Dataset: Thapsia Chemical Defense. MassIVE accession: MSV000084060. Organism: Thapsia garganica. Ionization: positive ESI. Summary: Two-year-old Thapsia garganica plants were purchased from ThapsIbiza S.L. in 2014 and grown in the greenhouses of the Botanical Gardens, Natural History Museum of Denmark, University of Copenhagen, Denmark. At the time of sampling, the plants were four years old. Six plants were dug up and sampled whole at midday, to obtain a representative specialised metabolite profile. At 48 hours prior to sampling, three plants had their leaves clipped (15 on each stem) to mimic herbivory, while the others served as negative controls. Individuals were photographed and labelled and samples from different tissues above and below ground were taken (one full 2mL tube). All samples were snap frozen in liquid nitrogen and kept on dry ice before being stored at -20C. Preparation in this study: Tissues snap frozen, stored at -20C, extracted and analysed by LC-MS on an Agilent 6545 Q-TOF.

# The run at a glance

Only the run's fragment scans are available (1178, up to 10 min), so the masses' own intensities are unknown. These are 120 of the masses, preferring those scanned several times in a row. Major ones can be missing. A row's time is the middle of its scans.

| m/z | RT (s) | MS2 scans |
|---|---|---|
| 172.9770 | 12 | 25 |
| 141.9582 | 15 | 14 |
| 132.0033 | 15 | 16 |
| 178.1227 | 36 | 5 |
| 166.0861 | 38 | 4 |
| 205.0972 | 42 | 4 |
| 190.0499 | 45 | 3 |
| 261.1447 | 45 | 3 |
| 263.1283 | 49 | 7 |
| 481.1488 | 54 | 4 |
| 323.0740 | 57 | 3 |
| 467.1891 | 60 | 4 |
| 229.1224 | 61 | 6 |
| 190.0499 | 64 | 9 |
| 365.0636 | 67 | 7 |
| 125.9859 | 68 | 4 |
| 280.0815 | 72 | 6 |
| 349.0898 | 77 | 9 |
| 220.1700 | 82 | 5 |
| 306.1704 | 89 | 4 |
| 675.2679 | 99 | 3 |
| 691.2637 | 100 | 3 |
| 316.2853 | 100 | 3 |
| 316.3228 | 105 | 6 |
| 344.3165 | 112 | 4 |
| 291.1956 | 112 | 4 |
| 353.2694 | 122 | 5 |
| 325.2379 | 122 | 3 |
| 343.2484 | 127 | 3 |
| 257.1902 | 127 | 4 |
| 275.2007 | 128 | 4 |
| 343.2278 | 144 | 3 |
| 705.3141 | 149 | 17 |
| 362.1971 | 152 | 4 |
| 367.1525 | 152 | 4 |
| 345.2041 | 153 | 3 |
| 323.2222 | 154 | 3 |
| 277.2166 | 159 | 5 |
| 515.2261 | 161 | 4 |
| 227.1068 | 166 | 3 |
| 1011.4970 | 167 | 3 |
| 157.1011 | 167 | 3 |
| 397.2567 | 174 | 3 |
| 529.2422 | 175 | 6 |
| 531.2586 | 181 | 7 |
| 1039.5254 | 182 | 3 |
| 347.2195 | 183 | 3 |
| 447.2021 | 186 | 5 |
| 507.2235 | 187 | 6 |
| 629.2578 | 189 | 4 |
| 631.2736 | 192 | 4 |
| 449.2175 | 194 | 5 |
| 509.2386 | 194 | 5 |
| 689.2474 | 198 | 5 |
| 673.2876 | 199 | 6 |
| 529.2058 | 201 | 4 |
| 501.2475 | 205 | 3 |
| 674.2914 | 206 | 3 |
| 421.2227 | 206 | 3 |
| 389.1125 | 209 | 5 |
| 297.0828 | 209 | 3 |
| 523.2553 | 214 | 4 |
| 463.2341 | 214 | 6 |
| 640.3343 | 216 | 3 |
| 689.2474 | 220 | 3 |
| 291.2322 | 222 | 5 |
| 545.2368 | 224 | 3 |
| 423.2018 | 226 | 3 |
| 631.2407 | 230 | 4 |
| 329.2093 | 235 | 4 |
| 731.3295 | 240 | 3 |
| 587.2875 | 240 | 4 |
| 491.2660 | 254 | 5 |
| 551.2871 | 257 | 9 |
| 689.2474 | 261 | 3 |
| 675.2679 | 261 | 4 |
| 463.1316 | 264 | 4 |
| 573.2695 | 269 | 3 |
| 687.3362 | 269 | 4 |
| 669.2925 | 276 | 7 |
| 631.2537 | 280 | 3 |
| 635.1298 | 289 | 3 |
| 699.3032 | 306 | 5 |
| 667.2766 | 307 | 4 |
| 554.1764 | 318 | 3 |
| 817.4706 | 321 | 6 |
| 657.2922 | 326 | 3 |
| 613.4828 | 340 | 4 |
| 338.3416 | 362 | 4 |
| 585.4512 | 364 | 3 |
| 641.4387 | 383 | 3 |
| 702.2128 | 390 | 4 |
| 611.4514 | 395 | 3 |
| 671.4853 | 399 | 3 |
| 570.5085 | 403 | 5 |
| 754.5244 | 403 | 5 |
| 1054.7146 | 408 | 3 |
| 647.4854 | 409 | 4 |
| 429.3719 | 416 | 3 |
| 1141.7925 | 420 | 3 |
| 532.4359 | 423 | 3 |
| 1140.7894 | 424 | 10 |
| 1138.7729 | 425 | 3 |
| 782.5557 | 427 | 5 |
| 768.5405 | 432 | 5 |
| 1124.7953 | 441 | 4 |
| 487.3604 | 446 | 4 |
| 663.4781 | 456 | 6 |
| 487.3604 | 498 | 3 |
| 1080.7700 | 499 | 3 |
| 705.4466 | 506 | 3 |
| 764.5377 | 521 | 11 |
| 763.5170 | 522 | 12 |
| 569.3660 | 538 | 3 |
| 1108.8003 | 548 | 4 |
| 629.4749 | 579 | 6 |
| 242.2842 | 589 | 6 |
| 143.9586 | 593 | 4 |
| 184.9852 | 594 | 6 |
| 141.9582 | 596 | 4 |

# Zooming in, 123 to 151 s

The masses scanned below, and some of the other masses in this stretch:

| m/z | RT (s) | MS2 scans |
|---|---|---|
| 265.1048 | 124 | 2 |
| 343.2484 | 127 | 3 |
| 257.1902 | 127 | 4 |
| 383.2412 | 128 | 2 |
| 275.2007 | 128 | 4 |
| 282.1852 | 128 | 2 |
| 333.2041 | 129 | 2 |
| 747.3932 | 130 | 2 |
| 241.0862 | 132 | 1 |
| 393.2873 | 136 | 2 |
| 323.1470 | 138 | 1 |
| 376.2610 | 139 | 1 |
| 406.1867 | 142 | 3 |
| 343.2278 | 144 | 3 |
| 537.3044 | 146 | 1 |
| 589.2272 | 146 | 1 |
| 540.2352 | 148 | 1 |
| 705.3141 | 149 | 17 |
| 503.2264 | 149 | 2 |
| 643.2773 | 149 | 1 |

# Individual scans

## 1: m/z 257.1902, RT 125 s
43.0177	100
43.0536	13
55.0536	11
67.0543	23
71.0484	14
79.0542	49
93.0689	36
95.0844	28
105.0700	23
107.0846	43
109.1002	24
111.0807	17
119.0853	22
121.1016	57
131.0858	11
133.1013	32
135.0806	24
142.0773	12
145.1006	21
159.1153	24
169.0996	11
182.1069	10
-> Tentative composition C18H25O+. (p = 0.61).
Peak assignments:
- 43.0177: C2H3O+
- 43.0536: C3H7+
- 55.0536: C4H7+
- 67.0543: C5H7+
- 71.0484: C4H7O+
- 79.0542: C6H7+
- 93.0689: C7H9+
- 95.0844: C7H11+
- 105.0700: C8H9+
- 107.0846: C8H11+
- 109.1002: C8H13+
- 111.0807: C7H11O+
- 119.0853: C9H11+
- 121.1016: C9H13+
- 131.0858: C10H11+
- 133.1013: C10H13+
- 135.0806: C9H11O+
- 142.0773: C11H10+•
- 145.1006: C11H13+
- 159.1153: C12H15+ (loss of C6H10O)
- 169.0996: C13H13+ (loss of C5H12O)

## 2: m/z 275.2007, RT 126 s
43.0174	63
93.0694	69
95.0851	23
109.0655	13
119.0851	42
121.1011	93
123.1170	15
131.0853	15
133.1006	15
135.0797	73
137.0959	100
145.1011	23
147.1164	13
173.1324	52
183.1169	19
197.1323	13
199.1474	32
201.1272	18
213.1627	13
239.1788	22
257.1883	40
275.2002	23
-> The ion is C18H27O2+. (p = 1.00).
Peak assignments:
- 43.0174: C2H3O+
- 93.0694: C7H9+
- 95.0851: C7H11+
- 109.0655: C7H9O+
- 119.0851: C9H11+
- 121.1011: C9H13+
- 123.1170: C9H15+
- 131.0853: C10H11+
- 133.1006: C10H13+
- 135.0797: C9H11O+
- 137.0959: C9H13O+
- 145.1011: C11H13+
- 147.1164: C11H15+
- 173.1324: C13H17+
- 197.1323: C15H17+
- 199.1474: C15H19+ (loss of C3H8O2)
- 201.1272: C14H17O+ (loss of C4H10O)
- 213.1627: C16H21+ (loss of C2H6O2)
- 239.1788: C18H23+ (loss of 2 H2O)
- 257.1883: C18H25O+ (loss of H2O)
- 275.2002: C18H27O2+ precursor

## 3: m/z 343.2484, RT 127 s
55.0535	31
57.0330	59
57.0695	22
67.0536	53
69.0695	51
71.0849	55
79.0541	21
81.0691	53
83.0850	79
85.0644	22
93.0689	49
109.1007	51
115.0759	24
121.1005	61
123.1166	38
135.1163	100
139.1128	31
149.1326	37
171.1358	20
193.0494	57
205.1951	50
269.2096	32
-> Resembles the [M+H-H2O]+ spectrum of MG 16:1 (m/z 311.2581); the precursor differs by +O2. (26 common, 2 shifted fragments) That gives C19H35O5+. The scaffold is a hypothesis.
Peak assignments:
- 55.0535: C4H7+
- 57.0330: C3H5O+
- 57.0695: C4H9+
- 67.0536: C5H7+
- 69.0695: C5H9+
- 71.0849: C5H11+
- 79.0541: C6H7+
- 81.0691: C6H9+
- 83.0850: C6H11+
- 85.0644: C5H9O+
- 93.0689: C7H9+
- 109.1007: C8H13+
- 115.0759: C6H11O2+
- 121.1005: C9H13+
- 123.1166: C9H15+
- 135.1163: C10H15+
- 149.1326: C11H17+
- 269.2096: C16H29O3+ (loss of C3H6O2)

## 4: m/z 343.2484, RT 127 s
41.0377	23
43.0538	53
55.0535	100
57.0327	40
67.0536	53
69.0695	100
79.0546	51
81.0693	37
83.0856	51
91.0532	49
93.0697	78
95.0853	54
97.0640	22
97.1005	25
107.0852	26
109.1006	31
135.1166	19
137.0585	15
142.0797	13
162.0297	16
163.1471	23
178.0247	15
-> C19H35O5+; most likely C19H34O5 as [M+H]+. No structure assigned. This scan alone may not settle the call. (p = 0.83).
Peak assignments:
- 41.0377: C3H5+
- 43.0538: C3H7+
- 55.0535: C4H7+
- 57.0327: C3H5O+
- 67.0536: C5H7+
- 69.0695: C5H9+
- 79.0546: C6H7+
- 81.0693: C6H9+
- 83.0856: C6H11+
- 91.0532: C7H7+
- 93.0697: C7H9+
- 95.0853: C7H11+
- 97.0640: C6H9O+
- 97.1005: C7H13+
- 107.0852: C8H11+
- 109.1006: C8H13+
- 135.1166: C10H15+
- 137.0585: C8H9O2+
- 163.1471: C12H19+

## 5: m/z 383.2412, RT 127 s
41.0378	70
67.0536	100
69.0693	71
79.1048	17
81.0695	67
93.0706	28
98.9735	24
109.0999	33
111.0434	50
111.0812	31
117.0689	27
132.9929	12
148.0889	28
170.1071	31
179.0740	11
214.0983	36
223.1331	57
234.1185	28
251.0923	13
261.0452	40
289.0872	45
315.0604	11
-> A weak lead: MG 16:1;O2, C19H36O6, [M+Na]+. This ion alone may not settle the call. (p = 0.54).
Peak assignments:
- 41.0378: C3H5+
- 67.0536: C5H7+
- 69.0693: C5H9+
- 81.0695: C6H9+
- 93.0706: C7H9+
- 109.0999: C8H13+
- 111.0434: C6H7O2+
- 111.0812: C7H11O+
- 117.0689: C9H9+
- 148.0889: C10H12O+•

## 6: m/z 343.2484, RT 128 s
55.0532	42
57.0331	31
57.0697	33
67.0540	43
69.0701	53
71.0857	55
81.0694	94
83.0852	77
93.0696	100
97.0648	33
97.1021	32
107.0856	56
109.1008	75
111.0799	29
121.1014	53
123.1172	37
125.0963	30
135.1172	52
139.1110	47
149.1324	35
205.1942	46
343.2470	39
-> C19H35O5+; most likely C19H34O5 as [M+H]+. No structure assigned. (p = 0.78).
Peak assignments:
- 55.0532: C4H7+
- 57.0331: C3H5O+
- 57.0697: C4H9+
- 67.0540: C5H7+
- 69.0701: C5H9+
- 71.0857: C5H11+
- 81.0694: C6H9+
- 83.0852: C6H11+
- 93.0696: C7H9+
- 97.0648: C6H9O+
- 107.0856: C8H11+
- 109.1008: C8H13+
- 111.0799: C7H11O+
- 121.1014: C9H13+
- 123.1172: C9H15+
- 125.0963: C8H13O+
- 135.1172: C10H15+
- 139.1110: C9H15O+
- 149.1324: C11H17+
- 205.1942: C15H25+
- 343.2470: C19H35O5+ precursor

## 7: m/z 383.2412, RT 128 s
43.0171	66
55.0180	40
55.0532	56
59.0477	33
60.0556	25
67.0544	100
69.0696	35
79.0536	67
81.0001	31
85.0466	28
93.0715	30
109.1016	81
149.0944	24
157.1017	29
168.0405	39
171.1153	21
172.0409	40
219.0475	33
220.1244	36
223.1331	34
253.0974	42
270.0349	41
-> A weak lead: MG 16:1;O2, C19H36O6, [M+Na]+. This ion alone may not settle the call. (p = 0.54).
Peak assignments:
- 43.0171: C2H3O+
- 55.0180: C3H3O+
- 55.0532: C4H7+
- 67.0544: C5H7+
- 69.0696: C5H9+
- 79.0536: C6H7+
- 109.1016: C8H13+
- 149.0944: C10H13O+
- 157.1017: C12H13+
- 171.1153: C13H15+

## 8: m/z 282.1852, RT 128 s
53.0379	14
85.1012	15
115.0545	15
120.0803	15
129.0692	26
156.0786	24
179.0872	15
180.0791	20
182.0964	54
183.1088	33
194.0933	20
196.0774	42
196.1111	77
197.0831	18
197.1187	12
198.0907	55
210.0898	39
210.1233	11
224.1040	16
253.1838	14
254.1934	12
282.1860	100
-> C19H24NO+; most likely C19H23NO as [M+H]+. No structure assigned. (p = 0.91).
Peak assignments:
- 53.0379: C4H5+
- 85.1012: C6H13+
- 115.0545: C9H7+
- 120.0803: C8H10N+
- 129.0692: C10H9+
- 180.0791: C13H10N+
- 182.0964: C13H12N+
- 196.1111: C14H14N+ (loss of C5H10O)
- 197.1187: C14H15N+•
- 198.0907: C13H12NO+ (loss of C6H12)
- 210.0898: C14H12NO+ (loss of C5H12)
- 282.1860: C19H24NO+ precursor

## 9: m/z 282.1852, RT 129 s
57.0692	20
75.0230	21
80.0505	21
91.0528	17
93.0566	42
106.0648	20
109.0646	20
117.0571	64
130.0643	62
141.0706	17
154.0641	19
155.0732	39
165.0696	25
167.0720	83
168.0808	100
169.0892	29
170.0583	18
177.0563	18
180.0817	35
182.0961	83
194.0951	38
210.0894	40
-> C19H24NO+; most likely C19H23NO as [M+H]+. No structure assigned. (p = 0.88).
Peak assignments:
- 57.0692: C4H9+
- 91.0528: C7H7+
- 93.0566: C6H7N+•
- 106.0648: C7H8N+
- 109.0646: C7H9O+
- 117.0571: C8H7N+•
- 130.0643: C9H8N+
- 154.0641: C11H8N+
- 155.0732: C11H9N+•
- 165.0696: C13H9+
- 167.0720: C12H9N+•
- 168.0808: C12H10N+
- 170.0583: C11H8NO+
- 182.0961: C13H12N+
- 194.0951: C14H12N+ (loss of C5H12O)
- 210.0894: C14H12NO+ (loss of C5H12)

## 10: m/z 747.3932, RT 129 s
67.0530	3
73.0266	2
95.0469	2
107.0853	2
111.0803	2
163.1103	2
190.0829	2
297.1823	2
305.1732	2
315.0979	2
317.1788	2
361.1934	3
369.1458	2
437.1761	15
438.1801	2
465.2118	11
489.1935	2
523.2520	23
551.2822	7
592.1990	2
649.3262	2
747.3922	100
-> Small ions: 107.0853 C8H11+.

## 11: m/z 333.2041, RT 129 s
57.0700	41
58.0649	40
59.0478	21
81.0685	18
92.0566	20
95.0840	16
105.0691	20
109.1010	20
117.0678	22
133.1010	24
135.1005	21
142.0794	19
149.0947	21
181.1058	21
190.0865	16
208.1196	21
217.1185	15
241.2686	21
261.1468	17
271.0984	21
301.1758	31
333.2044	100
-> Tentative composition C20H29O4+. This spectrum alone may not be enough to confirm it.

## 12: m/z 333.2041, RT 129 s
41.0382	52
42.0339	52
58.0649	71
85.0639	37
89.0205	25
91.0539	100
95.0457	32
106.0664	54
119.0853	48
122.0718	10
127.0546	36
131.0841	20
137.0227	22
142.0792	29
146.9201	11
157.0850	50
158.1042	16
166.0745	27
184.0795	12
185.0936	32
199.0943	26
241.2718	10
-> Small ions: 127.0546 C10H7+, 119.0853 C9H11+, 91.0539 C7H7+, 58.0649 C3H8N+, 42.0339 C2H4N+, 41.0382 C3H5+.

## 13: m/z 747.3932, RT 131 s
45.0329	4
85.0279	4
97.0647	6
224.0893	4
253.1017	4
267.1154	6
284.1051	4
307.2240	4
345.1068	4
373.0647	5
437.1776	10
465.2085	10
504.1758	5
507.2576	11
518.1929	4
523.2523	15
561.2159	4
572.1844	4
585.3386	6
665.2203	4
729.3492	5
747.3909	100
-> Neutral losses: C6H10O5 to 585.3386. Small ions: 85.0279 C4H5O2+, 45.0329 C2H5O+.

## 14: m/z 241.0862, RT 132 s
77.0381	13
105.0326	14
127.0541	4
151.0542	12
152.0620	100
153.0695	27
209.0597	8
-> Putatively Methyl 2-benzoylbenzoate (C15H12O3, [M+H]+): c1ccc(C(=O)OC)c(C(=O)c2ccccc2)c1.
Peak assignments:
- 77.0381: C6H5+ phenyl
- 105.0326: C7H5O+ benzoyl
- 127.0541: C10H7+
- 151.0542: C12H7+ (loss of C3H6O3)
- 152.0620: C12H8+•
- 153.0695: C12H9+ (loss of C3H4O3)
- 209.0597: C14H9O2+ (loss of CH4O)

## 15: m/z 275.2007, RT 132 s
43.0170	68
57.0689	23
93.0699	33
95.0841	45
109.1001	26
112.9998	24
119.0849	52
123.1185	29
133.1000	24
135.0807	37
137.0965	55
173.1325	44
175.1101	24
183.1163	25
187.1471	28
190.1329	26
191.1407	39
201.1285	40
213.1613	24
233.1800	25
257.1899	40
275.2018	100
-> C18H27O2+; most likely C18H26O2 as [M+H]+. No structure assigned. (p = 0.72).
Candidates for C18H26O2 [M+H]+, with the chance of each:
- CC(=O)C=CC=C(C)C=CC12OC1(C)CCCC2(C)C: 33%
- CC(=O)C=CC=C(C)C=CC1=C(C)C(O)CCC1(C)C: 12%
- CC(=O)CCC=C(C)C=CC1C(C)=CC(=O)CC1(C)C: 10%
- CC(=O)C=CC1C(C)=CC(=O)C2C(C)(C)CCCC12C: 5%
- something else: 40%
Peak assignments:
- 43.0170: C2H3O+
- 57.0689: C4H9+
- 93.0699: C7H9+
- 95.0841: C7H11+
- 109.1001: C8H13+
- 119.0849: C9H11+
- 133.1000: C10H13+
- 135.0807: C9H11O+
- 137.0965: C9H13O+
- 173.1325: C13H17+
- 175.1101: C12H15O+
- 187.1471: C14H19+ (loss of C4H8O2)
- 213.1613: C16H21+ (loss of C2H6O2)
- 257.1899: C18H25O+ (loss of H2O)
- 275.2018: C18H27O2+ precursor

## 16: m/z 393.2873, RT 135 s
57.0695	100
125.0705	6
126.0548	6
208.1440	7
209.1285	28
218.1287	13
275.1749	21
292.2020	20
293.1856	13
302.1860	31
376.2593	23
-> [M+NH4]+ of C21H33N3O3, probably CC(C)(C)C(=O)Nc1cc(NC(=O)C(C)(C)C)cc(NC(=O)C(C)(C)C)c1. (p = 0.71).
Candidates for C21H33N3O3 [M+NH4]+, with the chance of each:
- CC(C)(C)C(=O)Nc1cc(NC(=O)C(C)(C)C)cc(NC(=O)C(C)(C)C)c1: 71%
- CC(C)(C)C(=O)Nc1cccc(NC(=O)C(C)(C)C)c1NC(=O)C(C)(C)C: 4%
- something else: 25%
Peak assignments:
- 57.0695: C4H9+
- 125.0705: C6H9N2O+
- 126.0548: C6H8NO2+
- 208.1440: C11H18N3O+
- 209.1285: C11H17N2O2+
- 218.1287: C12H16N3O+
- 275.1749: C16H23N2O2+
- 293.1856: C16H25N2O3+
- 302.1860: C19H26O3+•
- 376.2593: C21H34N3O3+ (loss of NH3)

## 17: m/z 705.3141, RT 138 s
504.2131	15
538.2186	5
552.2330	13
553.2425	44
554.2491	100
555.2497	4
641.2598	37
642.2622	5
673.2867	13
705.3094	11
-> Ranked ion formulas (unconfirmed): C38H49N4O5S2+ 0.29. Neutral losses: CH4O to 673.2867.

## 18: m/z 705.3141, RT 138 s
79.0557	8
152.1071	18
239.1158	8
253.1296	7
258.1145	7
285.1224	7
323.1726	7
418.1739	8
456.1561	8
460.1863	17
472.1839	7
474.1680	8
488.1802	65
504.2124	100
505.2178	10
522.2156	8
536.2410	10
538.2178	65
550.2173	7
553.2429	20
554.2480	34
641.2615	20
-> Small ions: 152.1071 C9H14NO+.

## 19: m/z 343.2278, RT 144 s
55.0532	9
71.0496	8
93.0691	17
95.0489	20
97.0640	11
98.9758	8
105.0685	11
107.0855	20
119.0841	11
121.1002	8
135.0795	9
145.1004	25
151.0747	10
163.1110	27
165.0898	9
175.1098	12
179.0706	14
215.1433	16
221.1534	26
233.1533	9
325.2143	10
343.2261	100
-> The ion is C22H31O3+. (p = 0.98).
Peak assignments:
- 55.0532: C4H7+
- 71.0496: C4H7O+
- 93.0691: C7H9+
- 95.0489: C6H7O+
- 97.0640: C6H9O+
- 105.0685: C8H9+
- 107.0855: C8H11+
- 119.0841: C9H11+
- 121.1002: C9H13+
- 135.0795: C9H11O+
- 145.1004: C11H13+
- 151.0747: C9H11O2+
- 163.1110: C11H15O+
- 165.0898: C10H13O2+
- 175.1098: C12H15O+
- 179.0706: C10H11O3+
- 215.1433: C15H19O+
- 221.1534: C14H21O2+
- 233.1533: C15H21O2+
- 325.2143: C22H29O2+ (loss of H2O)
- 343.2261: C22H31O3+ precursor

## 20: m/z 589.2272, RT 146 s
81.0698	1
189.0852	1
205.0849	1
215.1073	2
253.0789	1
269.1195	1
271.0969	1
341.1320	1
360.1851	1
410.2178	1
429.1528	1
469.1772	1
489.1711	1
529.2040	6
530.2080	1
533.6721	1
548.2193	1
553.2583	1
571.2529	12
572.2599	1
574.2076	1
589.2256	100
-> Tentative composition C28H38NaO12+.

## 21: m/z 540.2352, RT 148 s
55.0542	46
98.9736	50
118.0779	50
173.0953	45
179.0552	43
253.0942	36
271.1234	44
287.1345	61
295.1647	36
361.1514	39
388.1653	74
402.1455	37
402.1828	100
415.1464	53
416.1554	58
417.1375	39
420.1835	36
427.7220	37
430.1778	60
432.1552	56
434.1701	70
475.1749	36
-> Small ions: 55.0542 C4H7+.

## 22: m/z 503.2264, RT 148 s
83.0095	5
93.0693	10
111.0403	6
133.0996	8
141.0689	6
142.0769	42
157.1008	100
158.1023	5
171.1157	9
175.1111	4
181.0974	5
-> Tentative composition C25H36NaO9+. This ion alone may not settle the call. (p = 0.59).
Peak assignments:
- 83.0095: C2H4NaO2+
- 93.0693: C7H9+
- 111.0403: C4H8NaO2+
- 133.0996: C10H13+
- 141.0689: C11H9+
- 142.0769: C11H10+•
- 157.1008: C12H13+
- 171.1157: C13H15+
- 175.1111: C12H15O+

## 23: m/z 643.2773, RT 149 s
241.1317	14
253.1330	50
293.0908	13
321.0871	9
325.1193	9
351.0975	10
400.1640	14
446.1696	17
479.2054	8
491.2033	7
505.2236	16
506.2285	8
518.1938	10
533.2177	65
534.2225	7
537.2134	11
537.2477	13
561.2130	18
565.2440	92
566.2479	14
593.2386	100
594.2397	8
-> C35H39N4O8+; most likely C35H38N4O8 as [M+H]+. No structure assigned. (p = 0.95).
Peak assignments:
- 241.1317: C15H17N2O+
- 253.1330: C16H17N2O+
- 293.0908: C17H13N2O3+
- 321.0871: C18H13N2O4+
- 351.0975: C19H15N2O5+
- 400.1640: C24H22N3O3+
- 446.1696: C25H24N3O5+
- 537.2134: C31H29N4O5+
- 561.2130: C33H29N4O5+
- 565.2440: C33H33N4O5+ (loss of C2H6O3)
- 593.2386: C34H33N4O6+

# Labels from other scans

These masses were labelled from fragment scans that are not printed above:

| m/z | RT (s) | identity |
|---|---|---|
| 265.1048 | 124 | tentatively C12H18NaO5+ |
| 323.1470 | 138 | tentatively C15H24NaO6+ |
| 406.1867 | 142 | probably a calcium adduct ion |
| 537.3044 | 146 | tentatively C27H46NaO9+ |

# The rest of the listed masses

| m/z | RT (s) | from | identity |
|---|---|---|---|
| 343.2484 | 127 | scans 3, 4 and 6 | probably C19H34O5 [M+H]+ |
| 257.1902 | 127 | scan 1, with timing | probably [M+H-H2O]+ of the molecule that gives 275.2007 (C18H26O2) |
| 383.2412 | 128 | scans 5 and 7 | tentatively MG 16:1;O2, C19H36O6 [M+Na]+ |
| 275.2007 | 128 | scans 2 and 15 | probably C18H26O2 [M+H]+ |
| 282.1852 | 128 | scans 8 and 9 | probably C19H23NO [M+H]+ |
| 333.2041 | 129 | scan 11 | tentatively C20H29O4+ |
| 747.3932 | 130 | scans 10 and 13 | unlabelled |
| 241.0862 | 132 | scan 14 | putatively Methyl 2-benzoylbenzoate, C15H12O3 [M+H]+, usually a lab contaminant |
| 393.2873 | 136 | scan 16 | likely CC(C)(C)C(=O)Nc1cc(NC(=O)C(C)(C)C)cc(NC(=O)C(C)(C)C)c1, C21H33N3O3 [M+NH4]+, usually a lab contaminant |
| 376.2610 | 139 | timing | probably [M+H]+ of the molecule that gives 393.2873 (C21H33N3O3), usually a lab contaminant |
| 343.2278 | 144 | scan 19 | C22H31O3+ |
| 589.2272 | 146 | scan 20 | tentatively C28H38NaO12+ |
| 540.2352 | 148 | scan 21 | unlabelled |
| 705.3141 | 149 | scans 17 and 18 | unlabelled |
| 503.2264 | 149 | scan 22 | tentatively C25H36NaO9+ |
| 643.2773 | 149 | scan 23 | probably C35H38N4O8 [M+H]+ |

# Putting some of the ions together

- At 128 s, 2 masses probably come from one molecule, C18H26O2: 275.2007 [M+H]+ and 257.1902 [M+H-H2O]+.
- At 136 s, 2 masses probably come from one molecule, likely CC(C)(C)C(=O)Nc1cc(NC(=O)C(C)(C)C)cc(NC(=O)C(C)(C)C)c1 (C21H33N3O3), usually a lab contaminant: 393.2873 [M+NH4]+ and 376.2610 [M+H]+.